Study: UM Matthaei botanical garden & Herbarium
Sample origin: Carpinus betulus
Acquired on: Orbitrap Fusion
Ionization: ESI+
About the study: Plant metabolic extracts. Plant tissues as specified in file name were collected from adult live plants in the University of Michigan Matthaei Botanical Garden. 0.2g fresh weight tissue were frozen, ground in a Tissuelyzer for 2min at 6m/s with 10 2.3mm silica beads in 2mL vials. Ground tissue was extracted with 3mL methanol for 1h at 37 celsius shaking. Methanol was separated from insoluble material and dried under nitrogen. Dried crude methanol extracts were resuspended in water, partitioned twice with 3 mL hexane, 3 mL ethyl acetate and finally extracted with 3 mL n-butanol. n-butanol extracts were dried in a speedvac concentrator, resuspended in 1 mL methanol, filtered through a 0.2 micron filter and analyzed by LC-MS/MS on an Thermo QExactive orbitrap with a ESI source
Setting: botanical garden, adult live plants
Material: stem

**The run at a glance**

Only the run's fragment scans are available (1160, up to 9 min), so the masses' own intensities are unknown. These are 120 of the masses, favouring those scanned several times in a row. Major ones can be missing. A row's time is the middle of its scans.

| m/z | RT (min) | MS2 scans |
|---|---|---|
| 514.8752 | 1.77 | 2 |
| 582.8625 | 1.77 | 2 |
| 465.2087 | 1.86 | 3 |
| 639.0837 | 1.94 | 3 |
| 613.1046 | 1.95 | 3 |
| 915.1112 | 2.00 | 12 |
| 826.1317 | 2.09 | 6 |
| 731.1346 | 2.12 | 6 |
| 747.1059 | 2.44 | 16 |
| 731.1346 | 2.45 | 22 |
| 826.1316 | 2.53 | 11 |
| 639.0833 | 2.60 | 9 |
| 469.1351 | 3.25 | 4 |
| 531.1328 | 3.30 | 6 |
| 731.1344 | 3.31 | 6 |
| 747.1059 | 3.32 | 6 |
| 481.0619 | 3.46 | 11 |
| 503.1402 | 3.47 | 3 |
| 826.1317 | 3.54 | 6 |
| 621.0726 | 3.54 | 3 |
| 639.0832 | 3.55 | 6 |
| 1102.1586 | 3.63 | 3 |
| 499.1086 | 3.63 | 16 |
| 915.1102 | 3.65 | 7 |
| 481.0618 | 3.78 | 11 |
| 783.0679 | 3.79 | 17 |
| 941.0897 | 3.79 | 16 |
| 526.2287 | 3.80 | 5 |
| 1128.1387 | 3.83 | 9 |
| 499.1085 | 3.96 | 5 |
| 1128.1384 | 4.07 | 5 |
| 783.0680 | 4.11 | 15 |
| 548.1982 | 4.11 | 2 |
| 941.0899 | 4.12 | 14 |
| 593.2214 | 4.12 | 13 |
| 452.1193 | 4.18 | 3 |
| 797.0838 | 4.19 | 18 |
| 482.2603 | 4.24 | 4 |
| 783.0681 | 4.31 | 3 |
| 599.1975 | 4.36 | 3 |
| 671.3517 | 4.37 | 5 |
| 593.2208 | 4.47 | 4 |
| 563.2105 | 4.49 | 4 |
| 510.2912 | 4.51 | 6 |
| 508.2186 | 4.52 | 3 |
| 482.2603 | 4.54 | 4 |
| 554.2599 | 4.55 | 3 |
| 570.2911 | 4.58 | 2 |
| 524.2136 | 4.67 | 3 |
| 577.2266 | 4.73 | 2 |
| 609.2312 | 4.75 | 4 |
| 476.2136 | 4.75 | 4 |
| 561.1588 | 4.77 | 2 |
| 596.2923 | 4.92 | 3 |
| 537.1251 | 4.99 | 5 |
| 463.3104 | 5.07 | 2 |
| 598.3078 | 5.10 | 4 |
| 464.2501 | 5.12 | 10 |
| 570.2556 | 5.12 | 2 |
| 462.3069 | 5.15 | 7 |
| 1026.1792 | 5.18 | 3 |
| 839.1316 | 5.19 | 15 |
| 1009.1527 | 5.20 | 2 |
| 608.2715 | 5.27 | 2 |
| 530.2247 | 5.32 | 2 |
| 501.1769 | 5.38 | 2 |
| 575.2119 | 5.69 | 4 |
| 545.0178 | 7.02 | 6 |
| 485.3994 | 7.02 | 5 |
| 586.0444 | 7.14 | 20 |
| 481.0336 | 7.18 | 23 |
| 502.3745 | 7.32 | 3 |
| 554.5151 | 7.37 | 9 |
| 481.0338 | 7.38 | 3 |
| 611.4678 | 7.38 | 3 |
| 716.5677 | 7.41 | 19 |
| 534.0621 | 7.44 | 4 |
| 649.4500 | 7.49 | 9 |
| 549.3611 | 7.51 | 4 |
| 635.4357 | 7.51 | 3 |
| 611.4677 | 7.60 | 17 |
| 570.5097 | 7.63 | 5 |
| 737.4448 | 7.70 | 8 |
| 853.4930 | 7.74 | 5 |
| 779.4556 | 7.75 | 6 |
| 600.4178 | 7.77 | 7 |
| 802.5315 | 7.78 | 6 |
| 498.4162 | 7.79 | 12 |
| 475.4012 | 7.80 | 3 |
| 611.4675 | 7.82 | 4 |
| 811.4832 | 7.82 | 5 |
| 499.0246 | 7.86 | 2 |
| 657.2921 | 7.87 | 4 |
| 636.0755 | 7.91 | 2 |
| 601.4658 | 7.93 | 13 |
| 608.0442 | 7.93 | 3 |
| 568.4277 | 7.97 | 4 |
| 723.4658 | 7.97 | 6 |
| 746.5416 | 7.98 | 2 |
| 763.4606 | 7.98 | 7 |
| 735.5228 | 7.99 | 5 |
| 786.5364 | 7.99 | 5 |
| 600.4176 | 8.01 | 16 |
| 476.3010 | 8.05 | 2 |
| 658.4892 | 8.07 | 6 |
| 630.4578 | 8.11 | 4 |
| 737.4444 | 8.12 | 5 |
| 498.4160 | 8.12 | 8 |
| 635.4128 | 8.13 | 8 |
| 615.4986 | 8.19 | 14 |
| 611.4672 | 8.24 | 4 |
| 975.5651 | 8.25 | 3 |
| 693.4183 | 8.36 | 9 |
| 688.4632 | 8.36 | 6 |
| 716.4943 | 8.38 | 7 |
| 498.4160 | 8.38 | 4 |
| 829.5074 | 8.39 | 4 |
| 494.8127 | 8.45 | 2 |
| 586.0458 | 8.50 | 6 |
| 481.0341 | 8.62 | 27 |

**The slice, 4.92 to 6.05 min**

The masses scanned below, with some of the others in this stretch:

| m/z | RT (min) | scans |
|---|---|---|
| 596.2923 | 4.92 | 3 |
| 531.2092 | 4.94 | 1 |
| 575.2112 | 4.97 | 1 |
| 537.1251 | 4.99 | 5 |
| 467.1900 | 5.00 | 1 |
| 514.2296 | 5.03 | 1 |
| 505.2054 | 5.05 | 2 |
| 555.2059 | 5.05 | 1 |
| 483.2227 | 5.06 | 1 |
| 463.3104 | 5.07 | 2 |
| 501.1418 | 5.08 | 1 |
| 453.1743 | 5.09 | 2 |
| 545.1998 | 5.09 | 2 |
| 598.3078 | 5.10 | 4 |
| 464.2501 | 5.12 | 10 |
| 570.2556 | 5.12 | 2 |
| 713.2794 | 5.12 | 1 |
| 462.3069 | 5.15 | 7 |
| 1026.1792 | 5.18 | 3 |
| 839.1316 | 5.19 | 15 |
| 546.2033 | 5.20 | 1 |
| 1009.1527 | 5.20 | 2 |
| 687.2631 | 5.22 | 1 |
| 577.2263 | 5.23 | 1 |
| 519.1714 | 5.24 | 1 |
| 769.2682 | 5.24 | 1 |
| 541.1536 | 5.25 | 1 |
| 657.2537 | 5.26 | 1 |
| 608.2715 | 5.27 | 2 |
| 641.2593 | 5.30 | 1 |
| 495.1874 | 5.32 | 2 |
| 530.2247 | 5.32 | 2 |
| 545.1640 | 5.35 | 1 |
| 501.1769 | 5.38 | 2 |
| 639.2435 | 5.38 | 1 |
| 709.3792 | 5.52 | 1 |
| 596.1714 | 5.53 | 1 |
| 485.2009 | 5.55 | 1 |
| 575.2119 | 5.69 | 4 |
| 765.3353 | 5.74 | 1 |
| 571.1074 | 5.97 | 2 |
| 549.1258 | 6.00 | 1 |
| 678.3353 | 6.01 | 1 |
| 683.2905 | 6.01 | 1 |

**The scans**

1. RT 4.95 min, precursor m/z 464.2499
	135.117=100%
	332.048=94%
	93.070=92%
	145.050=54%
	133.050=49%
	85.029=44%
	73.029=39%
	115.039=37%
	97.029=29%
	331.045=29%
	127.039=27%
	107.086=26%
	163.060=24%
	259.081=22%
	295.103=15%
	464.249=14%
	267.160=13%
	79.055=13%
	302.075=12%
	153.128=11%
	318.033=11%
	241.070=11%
Ion C21H38NO10+, likely [M+NH4]+ of C21H34O10; structure open. Confidence 0.95. Class: Prenol lipids.
Peaks: 73.029 C3H5O2+; 79.055 C6H7+; 85.029 C4H5O2+; 93.070 C7H9+; 97.029 C5H5O2+; 107.086 C8H11+; 115.039 C5H7O3+; 127.039 C6H7O3+; 133.050 C5H9O4+; 135.117 C10H15+; 145.050 C6H9O4+; 153.128 C10H17O+; 163.060 C6H11O5+; 241.070 C11H13O6+; 259.081 C11H15O7+; 267.160 C15H23O4+; 295.103 C11H19O9+; 464.249 C21H38NO10+ precursor
Possible structures for C21H34O10 [M+NH4]+ (probability): CC1(C)C2CC=C(COC3OC(COC4OCC(O)(CO)C4O)C(O)C(O)C3O)C1C2: 7%; CC1(C)C2CC=C(COC3OC(COC4OC(CO)C(O)C4O)C(O)C(O)C3O)C1C2: 6%; CC1(C)C2C=C(COC3OC(COC4OCC(O)(CO)C4O)C(O)C(O)C3O)CC1C2: 6%; CC1(C)C2CC=C(COC3OC(COC4OCC(O)C(O)C4O)C(O)C(O)C3O)C1C2: 5%; none of these: 76%

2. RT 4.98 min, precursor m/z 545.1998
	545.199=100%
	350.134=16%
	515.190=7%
Best ion formula, uncertain: C26H34NaO11+. Confidence 0.89.
Peaks: 350.134 C16H23NaO7+•; 515.190 C25H32NaO10+ loss of CH2O; 545.199 C26H34NaO11+ precursor

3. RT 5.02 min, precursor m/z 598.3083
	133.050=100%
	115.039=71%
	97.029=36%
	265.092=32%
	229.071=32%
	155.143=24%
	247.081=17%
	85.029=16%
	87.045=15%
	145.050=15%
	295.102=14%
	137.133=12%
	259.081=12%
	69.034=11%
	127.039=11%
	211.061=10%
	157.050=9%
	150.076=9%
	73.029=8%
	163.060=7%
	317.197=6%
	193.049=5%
Ion C26H48NO14+, likely [M+NH4]+ of C26H44O14; structure open. Confidence 0.97. Class: Prenol lipids.
Peaks: 69.034 C4H5O+; 73.029 C3H5O2+; 85.029 C4H5O2+; 87.045 C4H7O2+; 97.029 C5H5O2+; 115.039 C5H7O3+; 127.039 C6H7O3+; 133.050 C5H9O4+; 137.133 C10H17+; 145.050 C6H9O4+; 150.076 C5H12NO4+; 155.143 C10H19O+; 157.050 C7H9O4+; 163.060 C6H11O5+; 193.049 C10H9O4+; 211.061 C10H11O5+; 229.071 C10H13O6+; 247.081 C10H15O7+; 259.081 C11H15O7+; 265.092 C10H17O8+; 295.102 C11H19O9+; 317.197 C16H29O6+

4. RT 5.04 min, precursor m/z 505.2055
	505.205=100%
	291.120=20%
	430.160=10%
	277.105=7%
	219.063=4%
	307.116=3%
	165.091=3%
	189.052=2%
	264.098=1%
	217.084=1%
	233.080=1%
Ion C24H34NaO10+, likely [M+Na]+ of C24H34O10; structure open. Confidence 0.77.
Peaks: 165.091 C10H13O2+; 189.052 C9H10NaO3+; 217.084 C11H14NaO3+; 219.063 C10H12NaO4+; 233.080 C11H14NaO4+; 277.105 C13H18NaO5+; 291.120 C14H20NaO5+; 307.116 C14H20NaO6+; 430.160 C21H27NaO8+•; 505.205 C24H34NaO10+ precursor

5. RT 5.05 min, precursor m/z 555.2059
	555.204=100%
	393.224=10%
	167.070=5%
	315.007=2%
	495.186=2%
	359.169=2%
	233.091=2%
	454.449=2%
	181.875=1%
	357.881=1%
Ion C24H36NaO13+, likely [M+Na]+ of C24H36O13; structure open. Another ion of the same compound would help confirm this. Confidence 0.78.
Peaks: 167.070 C9H11O3+; 393.224 C20H34NaO6+; 555.204 C24H36NaO13+ precursor

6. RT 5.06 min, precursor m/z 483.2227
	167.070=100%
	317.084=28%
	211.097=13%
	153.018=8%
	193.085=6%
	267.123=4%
Elutes with scan 4, and together they fit one molecule, C24H34O10, as [M+Na]+ there and [M+H]+ here. The ion is then C24H35O10+.
Peaks: 153.018 C7H5O4+; 167.070 C9H11O3+; 211.097 C11H15O4+; 267.123 C14H19O5+

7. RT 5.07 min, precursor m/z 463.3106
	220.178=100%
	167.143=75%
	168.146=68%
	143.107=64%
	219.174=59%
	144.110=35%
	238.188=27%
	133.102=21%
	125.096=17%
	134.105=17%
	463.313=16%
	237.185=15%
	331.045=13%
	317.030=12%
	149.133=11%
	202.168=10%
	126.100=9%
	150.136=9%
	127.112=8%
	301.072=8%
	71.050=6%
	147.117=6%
Best ion formula, uncertain: C23H44NO8+. The selected precursor is its M+1 isotope peak.

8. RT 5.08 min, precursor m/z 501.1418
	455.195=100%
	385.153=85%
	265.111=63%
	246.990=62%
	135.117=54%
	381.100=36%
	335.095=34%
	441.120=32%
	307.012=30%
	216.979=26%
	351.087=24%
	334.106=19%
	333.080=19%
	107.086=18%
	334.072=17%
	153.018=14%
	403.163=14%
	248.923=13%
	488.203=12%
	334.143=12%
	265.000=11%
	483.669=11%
Precursor loses C2H4O2 to 441.120. Fragments with one fitting formula: 135.117 C10H15+, 107.086 C8H11+.

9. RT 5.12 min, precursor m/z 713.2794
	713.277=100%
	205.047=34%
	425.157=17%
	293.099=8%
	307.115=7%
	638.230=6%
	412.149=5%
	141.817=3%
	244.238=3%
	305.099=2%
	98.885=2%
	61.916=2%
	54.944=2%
Ion C35H46NaO14+, likely [M+Na]+ of C35H46O14; structure open. Confidence 0.97.
Peaks: 205.047 C9H10NaO4+; 293.099 C13H18NaO6+; 305.099 C14H18NaO6+; 307.115 C14H20NaO6+; 412.149 C21H25NaO7+•; 425.157 C22H26NaO7+; 713.277 C35H46NaO14+ precursor

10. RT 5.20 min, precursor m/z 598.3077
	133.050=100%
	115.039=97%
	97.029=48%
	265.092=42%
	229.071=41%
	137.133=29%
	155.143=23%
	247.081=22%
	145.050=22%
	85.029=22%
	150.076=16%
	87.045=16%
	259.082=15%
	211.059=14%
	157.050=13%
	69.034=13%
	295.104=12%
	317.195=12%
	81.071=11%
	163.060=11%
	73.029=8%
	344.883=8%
Ion C26H48NO14+, likely [M+NH4]+ of C26H44O14; structure open. Confidence 0.98. Class: Prenol lipids.
Peaks: 69.034 C4H5O+; 73.029 C3H5O2+; 81.071 C6H9+; 85.029 C4H5O2+; 87.045 C4H7O2+; 97.029 C5H5O2+; 115.039 C5H7O3+; 133.050 C5H9O4+; 137.133 C10H17+; 145.050 C6H9O4+; 150.076 C5H12NO4+; 155.143 C10H19O+; 157.050 C7H9O4+; 163.060 C6H11O5+; 211.059 C10H11O5+; 229.071 C10H13O6+; 247.081 C10H15O7+; 259.082 C11H15O7+; 265.092 C10H17O8+; 295.104 C14H17NO6+•; 317.195 C16H29O6+

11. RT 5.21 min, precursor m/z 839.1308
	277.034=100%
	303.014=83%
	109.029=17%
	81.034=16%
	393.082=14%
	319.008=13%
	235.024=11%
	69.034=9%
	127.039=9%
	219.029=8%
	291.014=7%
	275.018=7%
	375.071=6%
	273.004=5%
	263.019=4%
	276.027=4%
Composition C38H31O22+; not identified further. Confidence 0.98. Class: Tannins.
Peaks: 69.034 C4H5O+; 81.034 C5H5O+; 109.029 C6H5O2+; 127.039 C6H7O3+; 219.029 C11H7O5+; 235.024 C11H7O6+; 263.019 C12H7O7+; 275.018 C13H7O7+; 277.034 C13H9O7+; 291.014 C13H7O8+; 375.071 C18H15O9+; 393.082 C18H17O10+

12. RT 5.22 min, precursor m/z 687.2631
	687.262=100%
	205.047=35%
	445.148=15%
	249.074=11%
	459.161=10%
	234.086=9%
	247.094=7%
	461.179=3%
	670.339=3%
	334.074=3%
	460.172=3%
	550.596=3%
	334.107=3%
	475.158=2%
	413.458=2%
Ion C33H44NaO14+, likely [M+Na]+ of C33H44O14; structure open. Confidence 0.96.
Peaks: 205.047 C9H10NaO4+; 234.086 C11H15NaO4+•; 247.094 C12H16NaO4+; 249.074 C11H14NaO5+; 459.161 C22H28NaO9+; 475.158 C22H28NaO10+; 687.262 C33H44NaO14+ precursor

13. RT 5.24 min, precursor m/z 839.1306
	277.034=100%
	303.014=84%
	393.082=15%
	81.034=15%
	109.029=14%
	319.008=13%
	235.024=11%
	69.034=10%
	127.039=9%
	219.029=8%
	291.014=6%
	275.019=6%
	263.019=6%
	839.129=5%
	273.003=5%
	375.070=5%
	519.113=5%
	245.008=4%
Composition C38H31O22+; not identified further. Confidence 0.98. Class: Tannins.
Peaks: 69.034 C4H5O+; 81.034 C5H5O+; 109.029 C6H5O2+; 127.039 C6H7O3+; 219.029 C11H7O5+; 235.024 C11H7O6+; 263.019 C12H7O7+; 275.019 C13H7O7+; 277.034 C13H9O7+; 291.014 C13H7O8+; 375.070 C18H15O9+; 393.082 C18H17O10+; 519.113 C24H23O13+; 839.129 C38H31O22+ precursor

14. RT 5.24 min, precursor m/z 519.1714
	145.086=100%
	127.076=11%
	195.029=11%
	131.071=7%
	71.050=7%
Precursor ion composition C22H31O14+; no structure assigned.
Peaks: 71.050 C4H7O+; 127.076 C7H11O2+; 131.071 C6H11O3+; 145.086 C7H13O3+; 195.029 C9H7O5+

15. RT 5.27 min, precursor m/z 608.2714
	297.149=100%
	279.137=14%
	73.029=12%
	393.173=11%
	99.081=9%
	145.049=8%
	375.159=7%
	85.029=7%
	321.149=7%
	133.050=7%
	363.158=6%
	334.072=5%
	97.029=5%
Ion C30H42NO12+, likely [M+NH4]+ of C30H38O12; structure open. Confidence 0.98.
Peaks: 73.029 C3H5O2+; 85.029 C4H5O2+; 97.029 C5H5O2+; 99.081 C6H11O+; 133.050 C5H9O4+; 145.049 C6H9O4+; 279.137 C19H19O2+; 297.149 C19H21O3+; 321.149 C21H21O3+; 334.072 C19H12NO5+

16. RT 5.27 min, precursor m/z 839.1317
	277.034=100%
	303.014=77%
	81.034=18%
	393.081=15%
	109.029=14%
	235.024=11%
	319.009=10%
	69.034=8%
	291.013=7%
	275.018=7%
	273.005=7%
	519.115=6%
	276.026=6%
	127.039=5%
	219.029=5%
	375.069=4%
Composition C38H31O22+; not identified further. Confidence 0.98. Class: Tannins.
Peaks: 69.034 C4H5O+; 81.034 C5H5O+; 109.029 C6H5O2+; 127.039 C6H7O3+; 219.029 C11H7O5+; 235.024 C11H7O6+; 275.018 C13H7O7+; 277.034 C13H9O7+; 291.013 C13H7O8+; 375.069 C18H15O9+; 393.081 C18H17O10+; 519.115 C24H23O13+

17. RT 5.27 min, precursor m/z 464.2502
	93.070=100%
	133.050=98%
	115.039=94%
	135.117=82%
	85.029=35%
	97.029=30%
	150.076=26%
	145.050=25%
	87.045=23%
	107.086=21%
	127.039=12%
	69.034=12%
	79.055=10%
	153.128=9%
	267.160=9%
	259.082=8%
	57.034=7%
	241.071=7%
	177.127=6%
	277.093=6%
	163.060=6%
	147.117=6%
Composition C21H38NO10+; not identified further. Confidence 1.00. Class: Prenol lipids.
Peaks: 57.034 C3H5O+; 69.034 C4H5O+; 79.055 C6H7+; 85.029 C4H5O2+; 87.045 C4H7O2+; 93.070 C7H9+; 97.029 C5H5O2+; 107.086 C8H11+; 115.039 C5H7O3+; 127.039 C6H7O3+; 133.050 C5H9O4+; 135.117 C10H15+; 145.050 C6H9O4+; 147.117 C11H15+; 150.076 C5H12NO4+; 153.128 C10H17O+; 163.060 C6H11O5+; 177.127 C12H17O+; 241.071 C11H13O6+; 259.082 C11H15O7+; 267.160 C15H23O4+; 277.093 C11H17O8+

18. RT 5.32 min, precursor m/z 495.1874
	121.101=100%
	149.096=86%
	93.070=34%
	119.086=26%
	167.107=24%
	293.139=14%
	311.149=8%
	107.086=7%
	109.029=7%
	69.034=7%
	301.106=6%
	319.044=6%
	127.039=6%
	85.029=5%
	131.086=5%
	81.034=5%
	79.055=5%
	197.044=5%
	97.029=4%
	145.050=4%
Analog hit: cypellocarpin A | CC(C)(O)C1CC=C(C(=O)OCC2OC(Oc3cc(C(=O)O)cc(O)c3O)C(O)C(O)C2O)CC1 | [M+H-H2O]+ | delta +14.0157 | +CH2. That gives C24H31O11+. Likely change: one more CH2 (methylated form or homolog). The formula is firmer than the structure.
Peaks: 79.055 C6H7+; 81.034 C5H5O+; 85.029 C4H5O2+; 93.070 C7H9+; 97.029 C5H5O2+; 107.086 C8H11+; 109.029 C6H5O2+; 119.086 C9H11+; 121.101 C9H13+; 127.039 C6H7O3+; 131.086 C10H11+; 145.050 C6H9O4+; 149.096 C10H13O+; 167.107 C10H15O2+; 293.139 C16H21O5+; 311.149 C16H23O6+

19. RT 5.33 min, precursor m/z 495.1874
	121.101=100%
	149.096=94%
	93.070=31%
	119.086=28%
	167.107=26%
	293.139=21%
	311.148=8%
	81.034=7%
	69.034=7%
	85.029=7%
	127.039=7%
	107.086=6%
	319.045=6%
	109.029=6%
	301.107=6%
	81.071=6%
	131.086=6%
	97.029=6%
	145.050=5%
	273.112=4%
Level 3: related to the [M+H-H2O]+ ion of cypellocarpin A, CC(C)(O)C1CC=C(C(=O)OCC2OC(Oc3cc(C(=O)O)cc(O)c3O)C(O)C(O)C2O)CC1, with +CH2 (+14.0157 Da). That gives C24H31O11+. The scaffold is a hypothesis.
Peaks: 69.034 C4H5O+; 81.034 C5H5O+; 81.071 C6H9+; 85.029 C4H5O2+; 93.070 C7H9+; 97.029 C5H5O2+; 107.086 C8H11+; 109.029 C6H5O2+; 119.086 C9H11+; 121.101 C9H13+; 127.039 C6H7O3+; 145.050 C6H9O4+; 149.096 C10H13O+; 167.107 C10H15O2+; 293.139 C16H21O5+; 311.148 C16H23O6+

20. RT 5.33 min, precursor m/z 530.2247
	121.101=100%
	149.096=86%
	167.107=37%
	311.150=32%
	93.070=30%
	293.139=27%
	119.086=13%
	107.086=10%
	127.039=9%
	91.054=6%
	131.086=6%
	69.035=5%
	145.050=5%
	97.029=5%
Ion C24H36NO12+, likely [M+NH4]+ of C24H32O12; structure open. Confidence 1.00.
Peaks: 69.035 C4H5O+; 91.054 C7H7+; 93.070 C7H9+; 97.029 C5H5O2+; 107.086 C8H11+; 119.086 C9H11+; 121.101 C9H13+; 127.039 C6H7O3+; 131.086 C10H11+; 145.050 C6H9O4+; 149.096 C10H13O+; 167.107 C10H15O2+; 293.139 C16H21O5+; 311.150 C16H23O6+

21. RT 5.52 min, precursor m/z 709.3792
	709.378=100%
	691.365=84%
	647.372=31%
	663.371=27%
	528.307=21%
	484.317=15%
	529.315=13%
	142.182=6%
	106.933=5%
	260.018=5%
Best ion formula, uncertain: C35H58NaO13+. A better scan would help confirm this. Confidence 0.71.
Peaks: 484.317 C28H45NaO5+•; 528.307 C29H45NaO7+•; 529.315 C29H46NaO7+; 663.371 C34H56NaO11+ loss of CH2O2; 691.365 C35H56NaO12+ loss of H2O; 709.378 C35H58NaO13+ precursor

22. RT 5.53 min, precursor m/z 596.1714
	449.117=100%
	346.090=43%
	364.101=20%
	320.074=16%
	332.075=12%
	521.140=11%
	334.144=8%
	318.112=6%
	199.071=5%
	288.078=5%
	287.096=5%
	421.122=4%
Precursor loses C2H5NO2 to 521.140. Formula candidates: C25H30N3O14+, score 0.34.

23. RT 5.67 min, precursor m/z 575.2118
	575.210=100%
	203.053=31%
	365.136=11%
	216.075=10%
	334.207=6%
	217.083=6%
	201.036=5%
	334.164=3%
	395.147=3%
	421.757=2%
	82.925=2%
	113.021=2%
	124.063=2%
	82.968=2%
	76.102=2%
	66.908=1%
Ion C27H36NaO12+, likely [M+Na]+ of C27H36O12; structure open. Confidence 0.94.
Peaks: 113.021 C3H6NaO3+; 201.036 C6H10NaO6+; 203.053 C6H12NaO6+; 216.075 C11H13NaO3+•; 217.083 C11H14NaO3+; 365.136 C20H22NaO5+; 395.147 C21H24NaO6+; 575.210 C27H36NaO12+ precursor
Possible structures for C27H36O12 [M+Na]+ (probability): C=CCc1cc(OC)c(OC(CO)C(OC2OC(CO)C(O)C(O)C2O)c2ccc(O)c(OC)c2)c(OC)c1 (in silico): 13%; COCC=Cc1ccc(OC(CO)C(OC2OC(CO)C(O)C(O)C2O)c2ccc(O)c(OC)c2)c(OC)c1 (in silico): 8%; none of these: 79%

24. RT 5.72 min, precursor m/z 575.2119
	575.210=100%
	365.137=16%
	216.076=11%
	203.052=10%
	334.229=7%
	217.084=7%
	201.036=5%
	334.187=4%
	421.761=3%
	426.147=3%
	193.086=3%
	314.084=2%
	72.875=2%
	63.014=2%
Ion C27H36NaO12+, likely [M+Na]+ of C27H36O12; structure open. Confidence 0.92.
Peaks: 193.086 C11H13O3+; 203.052 C6H12NaO6+; 216.076 C11H13NaO3+•; 217.084 C11H14NaO3+; 334.229 C24H30O+•; 365.137 C20H22NaO5+; 575.210 C27H36NaO12+ precursor
Possible structures for C27H36O12 [M+Na]+ (probability): C=CCc1cc(OC)c(OC(CO)C(OC2OC(CO)C(O)C(O)C2O)c2ccc(O)c(OC)c2)c(OC)c1 (in silico): 13%; COCC=Cc1ccc(OC(CO)C(OC2OC(CO)C(O)C(O)C2O)c2ccc(O)c(OC)c2)c(OC)c1 (in silico): 8%; none of these: 79%

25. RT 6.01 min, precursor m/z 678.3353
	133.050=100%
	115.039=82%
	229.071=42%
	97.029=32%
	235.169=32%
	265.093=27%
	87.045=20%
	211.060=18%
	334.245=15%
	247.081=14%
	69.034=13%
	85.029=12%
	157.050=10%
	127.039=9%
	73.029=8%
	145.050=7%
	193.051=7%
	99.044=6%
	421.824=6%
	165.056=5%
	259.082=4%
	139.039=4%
Fragments with one fitting formula: 127.039 C6H7O3+, 115.039 C5H7O3+, 99.044 C5H7O2+, 97.029 C5H5O2+, 87.045 C4H7O2+, 85.029 C4H5O2+, 73.029 C3H5O2+, 69.034 C4H5O+.

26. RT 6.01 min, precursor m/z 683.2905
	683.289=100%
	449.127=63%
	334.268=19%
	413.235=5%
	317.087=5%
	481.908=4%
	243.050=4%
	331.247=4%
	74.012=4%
Best ion formula, uncertain: C31H48NaO15+. A better scan would help confirm this. Confidence 0.54.
Peaks: 243.050 C10H11O7+; 317.087 C13H17O9+; 331.247 C18H35O5+; 413.235 C25H33O5+; 449.127 C16H26NaO13+; 683.289 C31H48NaO15+ precursor

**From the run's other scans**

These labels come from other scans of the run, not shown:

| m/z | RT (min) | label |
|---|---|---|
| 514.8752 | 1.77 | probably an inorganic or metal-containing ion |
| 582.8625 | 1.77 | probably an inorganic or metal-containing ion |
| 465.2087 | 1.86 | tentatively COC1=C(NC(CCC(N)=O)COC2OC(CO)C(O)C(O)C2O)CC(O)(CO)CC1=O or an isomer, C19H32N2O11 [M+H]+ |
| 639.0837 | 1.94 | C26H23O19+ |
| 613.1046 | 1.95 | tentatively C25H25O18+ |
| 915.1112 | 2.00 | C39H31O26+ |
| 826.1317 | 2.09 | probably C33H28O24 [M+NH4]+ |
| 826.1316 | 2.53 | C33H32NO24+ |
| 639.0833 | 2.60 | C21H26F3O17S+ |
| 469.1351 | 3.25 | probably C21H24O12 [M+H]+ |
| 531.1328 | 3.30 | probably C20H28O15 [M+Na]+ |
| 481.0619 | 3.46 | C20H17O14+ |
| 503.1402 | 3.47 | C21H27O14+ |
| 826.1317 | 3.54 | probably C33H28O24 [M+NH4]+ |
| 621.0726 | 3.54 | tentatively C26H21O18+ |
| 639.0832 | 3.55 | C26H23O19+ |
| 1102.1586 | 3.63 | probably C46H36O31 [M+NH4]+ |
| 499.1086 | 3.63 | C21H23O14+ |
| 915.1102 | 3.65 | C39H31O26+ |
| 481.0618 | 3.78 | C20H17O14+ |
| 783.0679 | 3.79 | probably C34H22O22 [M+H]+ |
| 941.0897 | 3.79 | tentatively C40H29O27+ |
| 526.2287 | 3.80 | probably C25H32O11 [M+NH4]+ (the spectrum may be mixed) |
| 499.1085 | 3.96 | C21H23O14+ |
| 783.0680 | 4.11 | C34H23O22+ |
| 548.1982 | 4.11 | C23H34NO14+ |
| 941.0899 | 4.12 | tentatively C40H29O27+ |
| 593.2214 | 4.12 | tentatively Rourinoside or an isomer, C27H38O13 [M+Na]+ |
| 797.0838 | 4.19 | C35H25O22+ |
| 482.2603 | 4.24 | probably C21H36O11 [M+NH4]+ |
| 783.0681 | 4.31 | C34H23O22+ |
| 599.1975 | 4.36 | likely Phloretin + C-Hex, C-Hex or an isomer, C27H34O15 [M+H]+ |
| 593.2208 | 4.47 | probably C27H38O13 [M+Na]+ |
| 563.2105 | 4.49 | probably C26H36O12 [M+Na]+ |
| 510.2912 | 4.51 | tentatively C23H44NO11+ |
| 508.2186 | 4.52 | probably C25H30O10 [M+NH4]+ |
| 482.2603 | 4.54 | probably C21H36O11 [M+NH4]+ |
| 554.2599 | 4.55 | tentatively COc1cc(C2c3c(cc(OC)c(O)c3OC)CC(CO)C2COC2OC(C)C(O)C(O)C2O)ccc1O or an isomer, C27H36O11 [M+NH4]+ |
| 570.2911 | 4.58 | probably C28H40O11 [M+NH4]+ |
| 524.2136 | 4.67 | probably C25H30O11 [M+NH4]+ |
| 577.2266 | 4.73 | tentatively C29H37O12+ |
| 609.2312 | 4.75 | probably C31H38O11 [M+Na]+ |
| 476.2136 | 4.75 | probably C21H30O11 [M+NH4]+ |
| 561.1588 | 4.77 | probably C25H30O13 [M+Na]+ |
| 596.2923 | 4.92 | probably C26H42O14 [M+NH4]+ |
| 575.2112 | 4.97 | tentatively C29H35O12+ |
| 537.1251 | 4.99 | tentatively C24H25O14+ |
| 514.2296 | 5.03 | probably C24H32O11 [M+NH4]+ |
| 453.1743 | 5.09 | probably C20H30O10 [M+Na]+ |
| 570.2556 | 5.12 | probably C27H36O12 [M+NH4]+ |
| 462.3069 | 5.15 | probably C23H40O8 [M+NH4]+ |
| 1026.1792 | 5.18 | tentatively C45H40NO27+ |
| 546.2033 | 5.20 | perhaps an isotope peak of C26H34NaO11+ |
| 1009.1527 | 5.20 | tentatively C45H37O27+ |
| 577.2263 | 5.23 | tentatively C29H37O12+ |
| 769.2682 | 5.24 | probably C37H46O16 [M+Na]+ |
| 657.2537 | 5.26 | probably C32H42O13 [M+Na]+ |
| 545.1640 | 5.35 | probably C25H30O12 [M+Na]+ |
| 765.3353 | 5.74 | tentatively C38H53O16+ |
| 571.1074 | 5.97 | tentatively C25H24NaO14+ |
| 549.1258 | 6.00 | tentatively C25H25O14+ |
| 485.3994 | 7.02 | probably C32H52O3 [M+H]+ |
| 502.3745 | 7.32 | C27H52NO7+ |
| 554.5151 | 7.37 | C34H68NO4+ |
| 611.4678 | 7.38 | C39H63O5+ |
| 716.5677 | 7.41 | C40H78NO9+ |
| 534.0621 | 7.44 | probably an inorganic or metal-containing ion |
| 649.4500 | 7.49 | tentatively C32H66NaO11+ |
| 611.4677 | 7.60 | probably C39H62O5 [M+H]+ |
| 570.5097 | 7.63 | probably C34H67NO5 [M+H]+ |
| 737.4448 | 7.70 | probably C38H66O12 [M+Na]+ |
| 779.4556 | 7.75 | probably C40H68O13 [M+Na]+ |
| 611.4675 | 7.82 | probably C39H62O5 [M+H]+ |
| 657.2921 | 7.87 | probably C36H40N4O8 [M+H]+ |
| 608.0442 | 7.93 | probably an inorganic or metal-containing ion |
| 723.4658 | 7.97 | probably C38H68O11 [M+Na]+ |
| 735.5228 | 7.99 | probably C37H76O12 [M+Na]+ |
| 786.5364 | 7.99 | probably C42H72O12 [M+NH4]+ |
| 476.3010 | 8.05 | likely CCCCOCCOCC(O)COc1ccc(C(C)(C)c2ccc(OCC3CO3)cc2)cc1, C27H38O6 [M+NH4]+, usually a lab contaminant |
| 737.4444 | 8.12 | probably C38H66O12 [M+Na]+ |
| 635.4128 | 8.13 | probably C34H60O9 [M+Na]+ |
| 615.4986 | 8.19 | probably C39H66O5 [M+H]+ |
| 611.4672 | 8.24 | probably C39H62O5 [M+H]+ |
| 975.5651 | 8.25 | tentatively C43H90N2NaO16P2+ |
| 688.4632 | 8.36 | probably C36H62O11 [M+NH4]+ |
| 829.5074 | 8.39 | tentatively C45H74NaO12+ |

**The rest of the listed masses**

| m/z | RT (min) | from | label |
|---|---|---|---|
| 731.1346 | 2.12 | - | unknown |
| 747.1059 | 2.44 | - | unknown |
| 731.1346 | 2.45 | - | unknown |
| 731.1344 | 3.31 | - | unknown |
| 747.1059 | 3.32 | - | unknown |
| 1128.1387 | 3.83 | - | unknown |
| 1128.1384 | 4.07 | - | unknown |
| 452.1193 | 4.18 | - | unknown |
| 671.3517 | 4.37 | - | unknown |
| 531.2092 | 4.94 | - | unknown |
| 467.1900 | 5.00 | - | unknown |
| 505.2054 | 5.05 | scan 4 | probably C24H34O10 [M+Na]+ |
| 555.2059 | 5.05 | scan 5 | probably C24H36O13 [M+Na]+ |
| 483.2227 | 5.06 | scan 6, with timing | probably [M+H]+ of the molecule that gives 505.2054 (C24H34O10) |
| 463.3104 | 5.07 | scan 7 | perhaps an isotope peak of C23H44NO8+ |
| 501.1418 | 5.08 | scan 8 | unknown |
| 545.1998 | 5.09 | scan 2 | tentatively C26H34NaO11+ |
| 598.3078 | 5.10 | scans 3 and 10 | probably C26H44O14 [M+NH4]+ |
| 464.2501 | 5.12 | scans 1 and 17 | probably C21H34O10 [M+NH4]+ |
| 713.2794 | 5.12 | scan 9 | probably C35H46O14 [M+Na]+ |
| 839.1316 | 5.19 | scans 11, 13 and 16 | C38H31O22+ |
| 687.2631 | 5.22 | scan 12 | probably C33H44O14 [M+Na]+ |
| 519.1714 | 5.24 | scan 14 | C22H31O14+ |
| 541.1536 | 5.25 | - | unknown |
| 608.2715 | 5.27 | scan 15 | probably C30H38O12 [M+NH4]+ |
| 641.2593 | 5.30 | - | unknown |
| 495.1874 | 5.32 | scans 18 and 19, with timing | probably [M+H-H2O]+ of the molecule that gives 530.2247 (C24H32O12) |
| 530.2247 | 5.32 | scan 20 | probably C24H32O12 [M+NH4]+ |
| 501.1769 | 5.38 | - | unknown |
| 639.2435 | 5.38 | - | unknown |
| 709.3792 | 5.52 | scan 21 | tentatively C35H58NaO13+ |
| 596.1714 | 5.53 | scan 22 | unknown |
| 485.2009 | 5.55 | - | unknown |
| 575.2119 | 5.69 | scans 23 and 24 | probably C27H36O12 [M+Na]+ |
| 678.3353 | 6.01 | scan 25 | unknown |
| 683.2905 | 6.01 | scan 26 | tentatively C31H48NaO15+ |
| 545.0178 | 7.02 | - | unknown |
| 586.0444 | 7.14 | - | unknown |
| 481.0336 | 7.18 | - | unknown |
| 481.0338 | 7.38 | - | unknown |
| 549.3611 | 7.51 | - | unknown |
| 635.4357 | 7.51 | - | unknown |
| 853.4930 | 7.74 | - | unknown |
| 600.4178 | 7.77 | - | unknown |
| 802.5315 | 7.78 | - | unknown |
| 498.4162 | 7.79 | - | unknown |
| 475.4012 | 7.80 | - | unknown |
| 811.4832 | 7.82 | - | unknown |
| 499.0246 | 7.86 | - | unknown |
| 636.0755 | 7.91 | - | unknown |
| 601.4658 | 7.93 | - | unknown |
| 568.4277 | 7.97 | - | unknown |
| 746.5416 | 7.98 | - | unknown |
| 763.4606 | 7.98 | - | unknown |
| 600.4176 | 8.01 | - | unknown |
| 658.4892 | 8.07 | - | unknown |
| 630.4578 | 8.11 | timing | probably [M+NH4]+ of the molecule that gives 635.4128 (C34H60O9) |
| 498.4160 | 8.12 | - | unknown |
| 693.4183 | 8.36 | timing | probably [M+Na]+ of the molecule that gives 688.4632 (C36H62O11) |
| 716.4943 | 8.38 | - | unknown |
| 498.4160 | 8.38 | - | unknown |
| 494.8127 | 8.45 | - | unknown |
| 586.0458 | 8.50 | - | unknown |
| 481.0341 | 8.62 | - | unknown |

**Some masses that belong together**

- At 5.05 min, 2 masses probably come from one molecule, C24H34O10: 505.2054 [M+Na]+ and 483.2227 [M+H]+.
- At 5.32 min, 2 masses probably come from one molecule, C24H32O12: 530.2247 [M+NH4]+ and 495.1874 [M+H-H2O]+.
- At 8.13 min, 2 masses probably come from one molecule, C34H60O9: 635.4128 [M+Na]+ and 630.4578 [M+NH4]+.
- At 8.36 min, 2 masses probably come from one molecule, C36H62O11: 688.4632 [M+NH4]+ and 693.4183 [M+Na]+.